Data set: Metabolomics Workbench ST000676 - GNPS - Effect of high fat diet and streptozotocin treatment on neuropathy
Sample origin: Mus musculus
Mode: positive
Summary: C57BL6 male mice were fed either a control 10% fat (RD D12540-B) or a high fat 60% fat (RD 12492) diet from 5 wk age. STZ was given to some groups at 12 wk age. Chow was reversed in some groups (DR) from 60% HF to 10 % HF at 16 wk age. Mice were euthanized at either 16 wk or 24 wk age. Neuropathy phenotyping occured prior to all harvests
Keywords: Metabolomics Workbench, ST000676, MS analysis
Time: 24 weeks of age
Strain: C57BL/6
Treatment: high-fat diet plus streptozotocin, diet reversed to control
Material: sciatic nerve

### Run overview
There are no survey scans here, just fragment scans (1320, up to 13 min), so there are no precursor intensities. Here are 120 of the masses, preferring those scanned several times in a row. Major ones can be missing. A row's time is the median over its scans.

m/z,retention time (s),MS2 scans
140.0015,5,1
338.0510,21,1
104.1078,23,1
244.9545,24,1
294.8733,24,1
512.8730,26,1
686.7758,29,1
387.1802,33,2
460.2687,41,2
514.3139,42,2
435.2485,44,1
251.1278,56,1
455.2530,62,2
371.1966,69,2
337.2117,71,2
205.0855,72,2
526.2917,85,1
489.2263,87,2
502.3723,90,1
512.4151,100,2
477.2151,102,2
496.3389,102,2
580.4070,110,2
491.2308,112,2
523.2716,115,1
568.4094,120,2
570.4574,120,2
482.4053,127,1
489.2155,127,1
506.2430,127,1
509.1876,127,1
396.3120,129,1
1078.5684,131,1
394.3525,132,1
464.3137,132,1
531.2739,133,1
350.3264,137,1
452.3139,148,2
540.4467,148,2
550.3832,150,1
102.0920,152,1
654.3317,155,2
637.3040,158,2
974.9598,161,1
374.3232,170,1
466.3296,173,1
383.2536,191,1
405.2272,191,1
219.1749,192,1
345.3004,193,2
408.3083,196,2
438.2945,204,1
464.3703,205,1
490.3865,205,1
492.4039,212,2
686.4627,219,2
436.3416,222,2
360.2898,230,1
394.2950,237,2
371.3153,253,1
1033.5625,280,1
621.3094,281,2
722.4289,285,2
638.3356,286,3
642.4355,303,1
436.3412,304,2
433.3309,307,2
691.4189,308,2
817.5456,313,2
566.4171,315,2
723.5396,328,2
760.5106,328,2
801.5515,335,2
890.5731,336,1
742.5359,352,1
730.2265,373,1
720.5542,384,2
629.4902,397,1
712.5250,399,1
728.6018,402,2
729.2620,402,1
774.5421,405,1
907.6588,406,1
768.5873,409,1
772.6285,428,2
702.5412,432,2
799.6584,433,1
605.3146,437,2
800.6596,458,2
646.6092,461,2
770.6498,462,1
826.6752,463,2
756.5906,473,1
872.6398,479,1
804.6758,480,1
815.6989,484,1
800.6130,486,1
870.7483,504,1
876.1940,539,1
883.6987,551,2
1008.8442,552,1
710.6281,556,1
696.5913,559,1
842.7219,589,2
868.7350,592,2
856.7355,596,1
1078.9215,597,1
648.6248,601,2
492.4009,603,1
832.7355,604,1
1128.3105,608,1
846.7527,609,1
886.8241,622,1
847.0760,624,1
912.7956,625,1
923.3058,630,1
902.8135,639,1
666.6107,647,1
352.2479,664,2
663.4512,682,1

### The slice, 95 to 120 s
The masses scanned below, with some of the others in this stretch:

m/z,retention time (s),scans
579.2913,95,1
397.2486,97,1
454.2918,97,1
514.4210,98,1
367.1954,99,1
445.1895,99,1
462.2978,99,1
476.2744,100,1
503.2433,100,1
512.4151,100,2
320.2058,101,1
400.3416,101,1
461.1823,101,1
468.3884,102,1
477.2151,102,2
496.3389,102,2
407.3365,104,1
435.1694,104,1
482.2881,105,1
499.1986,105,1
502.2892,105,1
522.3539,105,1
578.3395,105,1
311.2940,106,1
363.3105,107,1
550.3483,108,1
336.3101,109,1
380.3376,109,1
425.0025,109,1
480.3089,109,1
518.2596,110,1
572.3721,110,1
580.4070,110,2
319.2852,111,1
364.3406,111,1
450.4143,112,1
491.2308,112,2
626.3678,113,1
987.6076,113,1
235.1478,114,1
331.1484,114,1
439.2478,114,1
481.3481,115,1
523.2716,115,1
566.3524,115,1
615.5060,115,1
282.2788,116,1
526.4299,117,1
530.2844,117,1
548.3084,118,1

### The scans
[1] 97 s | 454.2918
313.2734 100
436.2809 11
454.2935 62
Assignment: Fragments are those of a lysophosphatidylethanolamine. Mass fits LPE 16:0, C21H44NO7P, as [M+H]+.
Annotated peaks:
  313.2734 C19H37O3+
  436.2809 C21H43NO6P+ loss of H2O
  454.2935 precursor

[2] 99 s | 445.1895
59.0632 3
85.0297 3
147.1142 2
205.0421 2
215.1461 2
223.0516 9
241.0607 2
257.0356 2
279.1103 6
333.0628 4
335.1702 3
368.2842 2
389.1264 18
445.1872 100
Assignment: Losses from the precursor: C4H8 to 389.1264. Small ions: 85.0297 C4H5O2+.

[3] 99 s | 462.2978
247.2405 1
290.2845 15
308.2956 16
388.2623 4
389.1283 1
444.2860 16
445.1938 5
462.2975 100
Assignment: Ranked ion formulas (unconfirmed): C23H45NO6P+ 0.82; C28H41NNaO3+ 0.10. If right, neutral C23H44NO6P, [M+H]+. If C23H45NO6P+: assigned product ions: 444.2860 C23H43NO5P+, 388.2623 C20H39NO4P+, 308.2956 C20H38NO+, 290.2845 C20H36N+.

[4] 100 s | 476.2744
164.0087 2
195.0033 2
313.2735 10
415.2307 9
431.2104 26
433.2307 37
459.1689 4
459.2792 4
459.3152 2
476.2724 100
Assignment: Appears at about the same time as scan 1, and the two masses fit one molecule, C21H44NO7P, as [M+H]+ there and [M+Na]+ here. A weak lead: LPE 16:0, C21H44NO7P, [M+Na]+. (p = 0.65).
Annotated peaks:
  164.0087 C2H8NNaO4P+
  195.0033 C3H9NaO6P+
  313.2735 C19H37O3+
  433.2307 C19H39NaO7P+ loss of C2H5N
  476.2724 precursor

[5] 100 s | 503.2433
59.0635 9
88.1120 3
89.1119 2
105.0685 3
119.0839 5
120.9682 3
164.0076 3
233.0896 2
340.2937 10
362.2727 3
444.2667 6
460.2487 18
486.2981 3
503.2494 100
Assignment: Small ions: 88.1120 C5H14N+.

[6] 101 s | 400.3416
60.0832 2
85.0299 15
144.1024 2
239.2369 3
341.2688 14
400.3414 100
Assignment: Ion formula C23H46NO4+; adduct and structure open. (p = 1.00). Likely class: Fatty Acyls.
Annotated peaks:
  144.1024 C7H14NO2+
  239.2369 C16H31O+
  341.2688 C20H37O4+ loss of C3H9N
  400.3414 precursor

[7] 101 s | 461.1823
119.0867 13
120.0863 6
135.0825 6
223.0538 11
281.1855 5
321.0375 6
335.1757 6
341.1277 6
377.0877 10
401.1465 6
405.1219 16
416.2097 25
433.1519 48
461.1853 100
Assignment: Losses from the precursor: C2H4 to 433.1519, C4H8 to 405.1219. Small ions: 119.0867 C9H11+.

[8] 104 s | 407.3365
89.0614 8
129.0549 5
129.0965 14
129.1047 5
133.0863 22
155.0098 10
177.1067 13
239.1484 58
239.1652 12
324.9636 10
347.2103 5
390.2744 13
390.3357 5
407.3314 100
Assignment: Ranked ion formulas (unconfirmed): C22H47O6+ 0.10. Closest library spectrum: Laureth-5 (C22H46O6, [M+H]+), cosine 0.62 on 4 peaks; too weak to name it.

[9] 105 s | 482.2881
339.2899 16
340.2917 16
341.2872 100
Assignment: Best ion formula, uncertain: C22H45NO8P+. A better scan would help confirm this.

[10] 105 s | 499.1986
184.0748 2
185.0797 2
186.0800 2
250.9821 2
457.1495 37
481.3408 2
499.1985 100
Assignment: Best ion formula, uncertain: C22H38NaO7P2+. This ion alone may not settle the call. (p = 0.72).
Annotated peaks:
  185.0797 C7H14NaO4+
  457.1495 C19H32NaO7P2+ loss of C3H6
  499.1985 precursor

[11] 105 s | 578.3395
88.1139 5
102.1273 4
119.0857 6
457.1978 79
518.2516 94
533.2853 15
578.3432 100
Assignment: Losses from the precursor: C2H7N to 533.2853. Small ions: 119.0857 C9H11+.

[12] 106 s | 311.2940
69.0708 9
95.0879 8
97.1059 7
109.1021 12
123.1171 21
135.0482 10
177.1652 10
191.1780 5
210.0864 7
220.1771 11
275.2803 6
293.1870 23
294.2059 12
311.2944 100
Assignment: Best ion formula, uncertain: C20H39O2+.

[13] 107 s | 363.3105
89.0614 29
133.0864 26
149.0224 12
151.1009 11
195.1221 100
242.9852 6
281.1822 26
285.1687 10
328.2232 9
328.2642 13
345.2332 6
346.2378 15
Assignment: Ranked ion formulas (unconfirmed): C20H43O5+ 0.20. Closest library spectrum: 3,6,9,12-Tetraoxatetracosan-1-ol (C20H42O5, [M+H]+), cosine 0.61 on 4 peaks; too weak to name it.

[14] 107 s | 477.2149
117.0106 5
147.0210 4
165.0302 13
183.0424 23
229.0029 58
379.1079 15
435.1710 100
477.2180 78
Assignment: Best ion formula, uncertain: C22H39O7P2+. (p = 0.74). Likely class: Benzene and substituted derivatives.
Annotated peaks:
  147.0210 C5H8O3P+
  165.0302 C5H10O4P+
  229.0029 C5H11O6P2+
  379.1079 C15H25O7P2+ loss of C7H14
  435.1710 C19H33O7P2+ loss of C3H6
  477.2180 precursor

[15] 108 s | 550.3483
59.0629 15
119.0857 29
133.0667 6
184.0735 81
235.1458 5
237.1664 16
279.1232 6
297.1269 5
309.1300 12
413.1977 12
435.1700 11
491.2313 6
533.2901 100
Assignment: Best ion formula, uncertain: C27H53NO8P+. A better scan would help confirm this.

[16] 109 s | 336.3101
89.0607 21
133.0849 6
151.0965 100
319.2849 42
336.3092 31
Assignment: [M+NH4]+ of C18H38O4; probably Triethylene Glycol Monododecyl Ether, CCCCCCCCCCCCOCCOCCOCCO or a near isomer. (p = 0.80). Likely class: Organooxygen compounds.
Annotated peaks:
  151.0965 C6H15O4+
  319.2849 C18H39O4+ loss of NH3
  336.3092 precursor

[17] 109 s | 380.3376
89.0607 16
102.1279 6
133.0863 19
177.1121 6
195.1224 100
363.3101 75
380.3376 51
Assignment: [M+NH4]+ of C20H42O5; probably 3,6,9,12-Tetraoxatetracosan-1-ol, CCCCCCCCCCCCOCCOCCOCCOCCO or a near isomer. (p = 0.79). Likely class: Organooxygen compounds.
Annotated peaks:
  195.1224 C8H19O5+
  363.3101 C20H43O5+ loss of NH3
  380.3376 precursor

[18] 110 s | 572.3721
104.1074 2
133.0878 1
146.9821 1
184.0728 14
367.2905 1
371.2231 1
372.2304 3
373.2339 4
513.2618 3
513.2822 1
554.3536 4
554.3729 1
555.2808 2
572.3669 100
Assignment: Likely formula C30H54NO7P ([M+H]+, ion C30H55NO7P+). (p = 0.76). Likely class: Glycerophospholipids.
Annotated peaks:
  104.1074 C5H14NO+
  184.0728 C5H15NO4P+
  372.2304 C19H35NO4P+
  373.2339 C16H38O7P+
  572.3669 precursor

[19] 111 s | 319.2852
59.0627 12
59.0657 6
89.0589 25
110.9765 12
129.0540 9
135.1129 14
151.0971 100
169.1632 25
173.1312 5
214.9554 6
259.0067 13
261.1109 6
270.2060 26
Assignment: Appears at about the same time as scan 16, and together they fit one molecule, C18H38O4, as [M+NH4]+ there and [M+H]+ here. That would make the ion C18H39O4+.
Annotated peaks:
  151.0971 C6H15O4+
Possible structures for C18H38O4 [M+H]+ (probability):
  Triethylene Glycol Monododecyl Ether, CCCCCCCCCCCCOCCOCCOCCO: 20%
  other: 80%

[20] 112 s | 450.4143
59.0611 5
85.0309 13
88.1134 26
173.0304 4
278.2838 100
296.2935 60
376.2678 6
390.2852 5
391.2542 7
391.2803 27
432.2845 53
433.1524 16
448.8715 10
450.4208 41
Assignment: Small ions: 88.1134 C5H14N+, 59.0611 C2H7N2+.

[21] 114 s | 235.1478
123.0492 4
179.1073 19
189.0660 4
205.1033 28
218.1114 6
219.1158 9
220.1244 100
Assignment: Best ion formula, uncertain: C18H19+. Possibly formed in the source. (p = 0.84).
Annotated peaks:
  219.1158 C17H15+ loss of CH4
  220.1244 C17H16+•

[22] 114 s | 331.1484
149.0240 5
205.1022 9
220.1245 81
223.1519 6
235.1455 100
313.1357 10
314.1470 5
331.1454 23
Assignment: Ranked ion formulas (unconfirmed): C18H23N2O2S+ 0.17.

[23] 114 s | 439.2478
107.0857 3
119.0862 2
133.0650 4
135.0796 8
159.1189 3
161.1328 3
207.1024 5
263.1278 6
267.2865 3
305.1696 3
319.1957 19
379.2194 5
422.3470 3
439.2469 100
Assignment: Small ions: 161.1328 C12H17+, 119.0862 C9H11+, 107.0857 C8H11+.

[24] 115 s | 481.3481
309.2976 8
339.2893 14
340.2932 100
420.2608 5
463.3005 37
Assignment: Ion formula C24H51NO6P+; adduct and structure open. The selected precursor is its M+1 isotope peak.

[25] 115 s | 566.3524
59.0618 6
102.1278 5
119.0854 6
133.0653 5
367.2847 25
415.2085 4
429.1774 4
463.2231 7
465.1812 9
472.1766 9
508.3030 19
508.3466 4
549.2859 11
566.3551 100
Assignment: Small ions: 119.0854 C9H11+, 102.1278 C6H16N+.

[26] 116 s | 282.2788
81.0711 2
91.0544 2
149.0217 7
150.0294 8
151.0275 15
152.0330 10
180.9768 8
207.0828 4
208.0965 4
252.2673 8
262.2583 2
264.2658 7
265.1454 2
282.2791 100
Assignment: Best ion formula, uncertain: C18H36NO+.

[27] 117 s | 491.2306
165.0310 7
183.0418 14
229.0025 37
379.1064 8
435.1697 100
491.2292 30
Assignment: Best ion formula, uncertain: C23H41O7P2+. (p = 0.59). Likely class: Benzene and substituted derivatives.
Annotated peaks:
  165.0310 C5H10O4P+
  229.0025 C5H11O6P2+
  379.1064 C15H25O7P2+
  435.1697 C19H33O7P2+ loss of C4H8
  491.2292 precursor

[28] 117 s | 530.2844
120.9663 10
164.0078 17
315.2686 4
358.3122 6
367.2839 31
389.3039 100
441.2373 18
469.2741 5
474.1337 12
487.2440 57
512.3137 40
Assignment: Likely formula C24H46NO8P ([M+Na]+, ion C24H46NNaO8P+). (p = 0.80). Likely class: Glycerophospholipids.
Annotated peaks:
  164.0078 C2H8NNaO4P+
  315.2686 C22H35O+
  389.3039 C23H42NaO3+
  441.2373 C21H39NaO6P+ loss of C3H7NO2
  487.2440 C22H41NaO8P+ loss of C2H5N

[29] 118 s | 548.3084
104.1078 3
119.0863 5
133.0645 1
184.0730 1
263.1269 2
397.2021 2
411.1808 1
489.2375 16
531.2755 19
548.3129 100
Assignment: Losses from the precursor: C3H9N to 489.2375. Small ions: 119.0863 C9H11+, 104.1078 C5H14NO+.

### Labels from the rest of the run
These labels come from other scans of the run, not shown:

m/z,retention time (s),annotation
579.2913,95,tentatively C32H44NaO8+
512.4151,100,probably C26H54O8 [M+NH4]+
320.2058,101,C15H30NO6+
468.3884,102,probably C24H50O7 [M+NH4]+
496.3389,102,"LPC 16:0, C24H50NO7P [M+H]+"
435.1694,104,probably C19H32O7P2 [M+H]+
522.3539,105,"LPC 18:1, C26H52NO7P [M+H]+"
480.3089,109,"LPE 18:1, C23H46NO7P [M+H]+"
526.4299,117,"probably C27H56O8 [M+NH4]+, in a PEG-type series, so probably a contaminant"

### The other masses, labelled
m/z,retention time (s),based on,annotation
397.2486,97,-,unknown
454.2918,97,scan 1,"LPE 16:0, C21H44NO7P [M+H]+"
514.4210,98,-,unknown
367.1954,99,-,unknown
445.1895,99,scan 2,unknown
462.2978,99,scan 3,unknown
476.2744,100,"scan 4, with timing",probably [M+Na]+ of the molecule that gives 454.2918 (LPE 16:0)
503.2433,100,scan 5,unknown
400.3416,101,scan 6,C23H46NO4+
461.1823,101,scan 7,unknown
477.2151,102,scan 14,tentatively C22H39O7P2+
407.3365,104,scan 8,unknown
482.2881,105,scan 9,tentatively C22H45NO8P+
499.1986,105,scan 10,tentatively C22H38NaO7P2+
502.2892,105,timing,probably [M+Na]+ of the molecule that gives 480.3089 (LPE 18:1)
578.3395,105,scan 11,unknown
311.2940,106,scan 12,tentatively C20H39O2+
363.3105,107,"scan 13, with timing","probably [M+H]+ of the molecule that gives 380.3376 (likely 3,6,9,12-Tetraoxatetracosan-1-ol or an isomer), usually a lab contaminant"
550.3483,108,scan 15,tentatively C27H53NO8P+
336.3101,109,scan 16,"likely Triethylene Glycol Monododecyl Ether or an isomer, C18H38O4 [M+NH4]+, usually a lab contaminant"
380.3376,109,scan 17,"likely 3,6,9,12-Tetraoxatetracosan-1-ol or an isomer, C20H42O5 [M+NH4]+, usually a lab contaminant"
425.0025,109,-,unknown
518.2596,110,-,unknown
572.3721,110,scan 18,probably C30H54NO7P [M+H]+
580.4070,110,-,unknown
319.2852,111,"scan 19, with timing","probably [M+H]+ of the molecule that gives 336.3101 (likely Triethylene Glycol Monododecyl Ether or an isomer), usually a lab contaminant"
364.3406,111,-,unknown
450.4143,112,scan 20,unknown
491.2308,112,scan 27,tentatively C23H41O7P2+
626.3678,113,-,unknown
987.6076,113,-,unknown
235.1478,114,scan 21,tentatively C18H19+
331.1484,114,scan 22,unknown
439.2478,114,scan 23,unknown
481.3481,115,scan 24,perhaps an isotope peak of C24H51NO6P+
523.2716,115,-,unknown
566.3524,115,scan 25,unknown
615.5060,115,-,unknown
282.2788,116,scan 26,tentatively C18H36NO+
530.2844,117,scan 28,probably C24H46NO8P [M+Na]+
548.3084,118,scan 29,unknown

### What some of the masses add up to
- At 97 s, 2 masses probably come from one molecule, LPE 16:0 (C21H44NO7P): 454.2918 [M+H]+ and 476.2744 [M+Na]+.
- At 109 s, 2 masses probably come from one molecule, likely Triethylene Glycol Monododecyl Ether or an isomer (C18H38O4), usually a lab contaminant: 336.3101 [M+NH4]+ and 319.2852 [M+H]+.
- At 109 s, 2 masses probably come from one molecule, likely 3,6,9,12-Tetraoxatetracosan-1-ol or an isomer (C20H42O5), usually a lab contaminant: 380.3376 [M+NH4]+ and 363.3105 [M+H]+.
- At 109 s, 2 masses probably come from one molecule, LPE 18:1 (C23H46NO7P): 480.3089 [M+H]+ and 502.2892 [M+Na]+.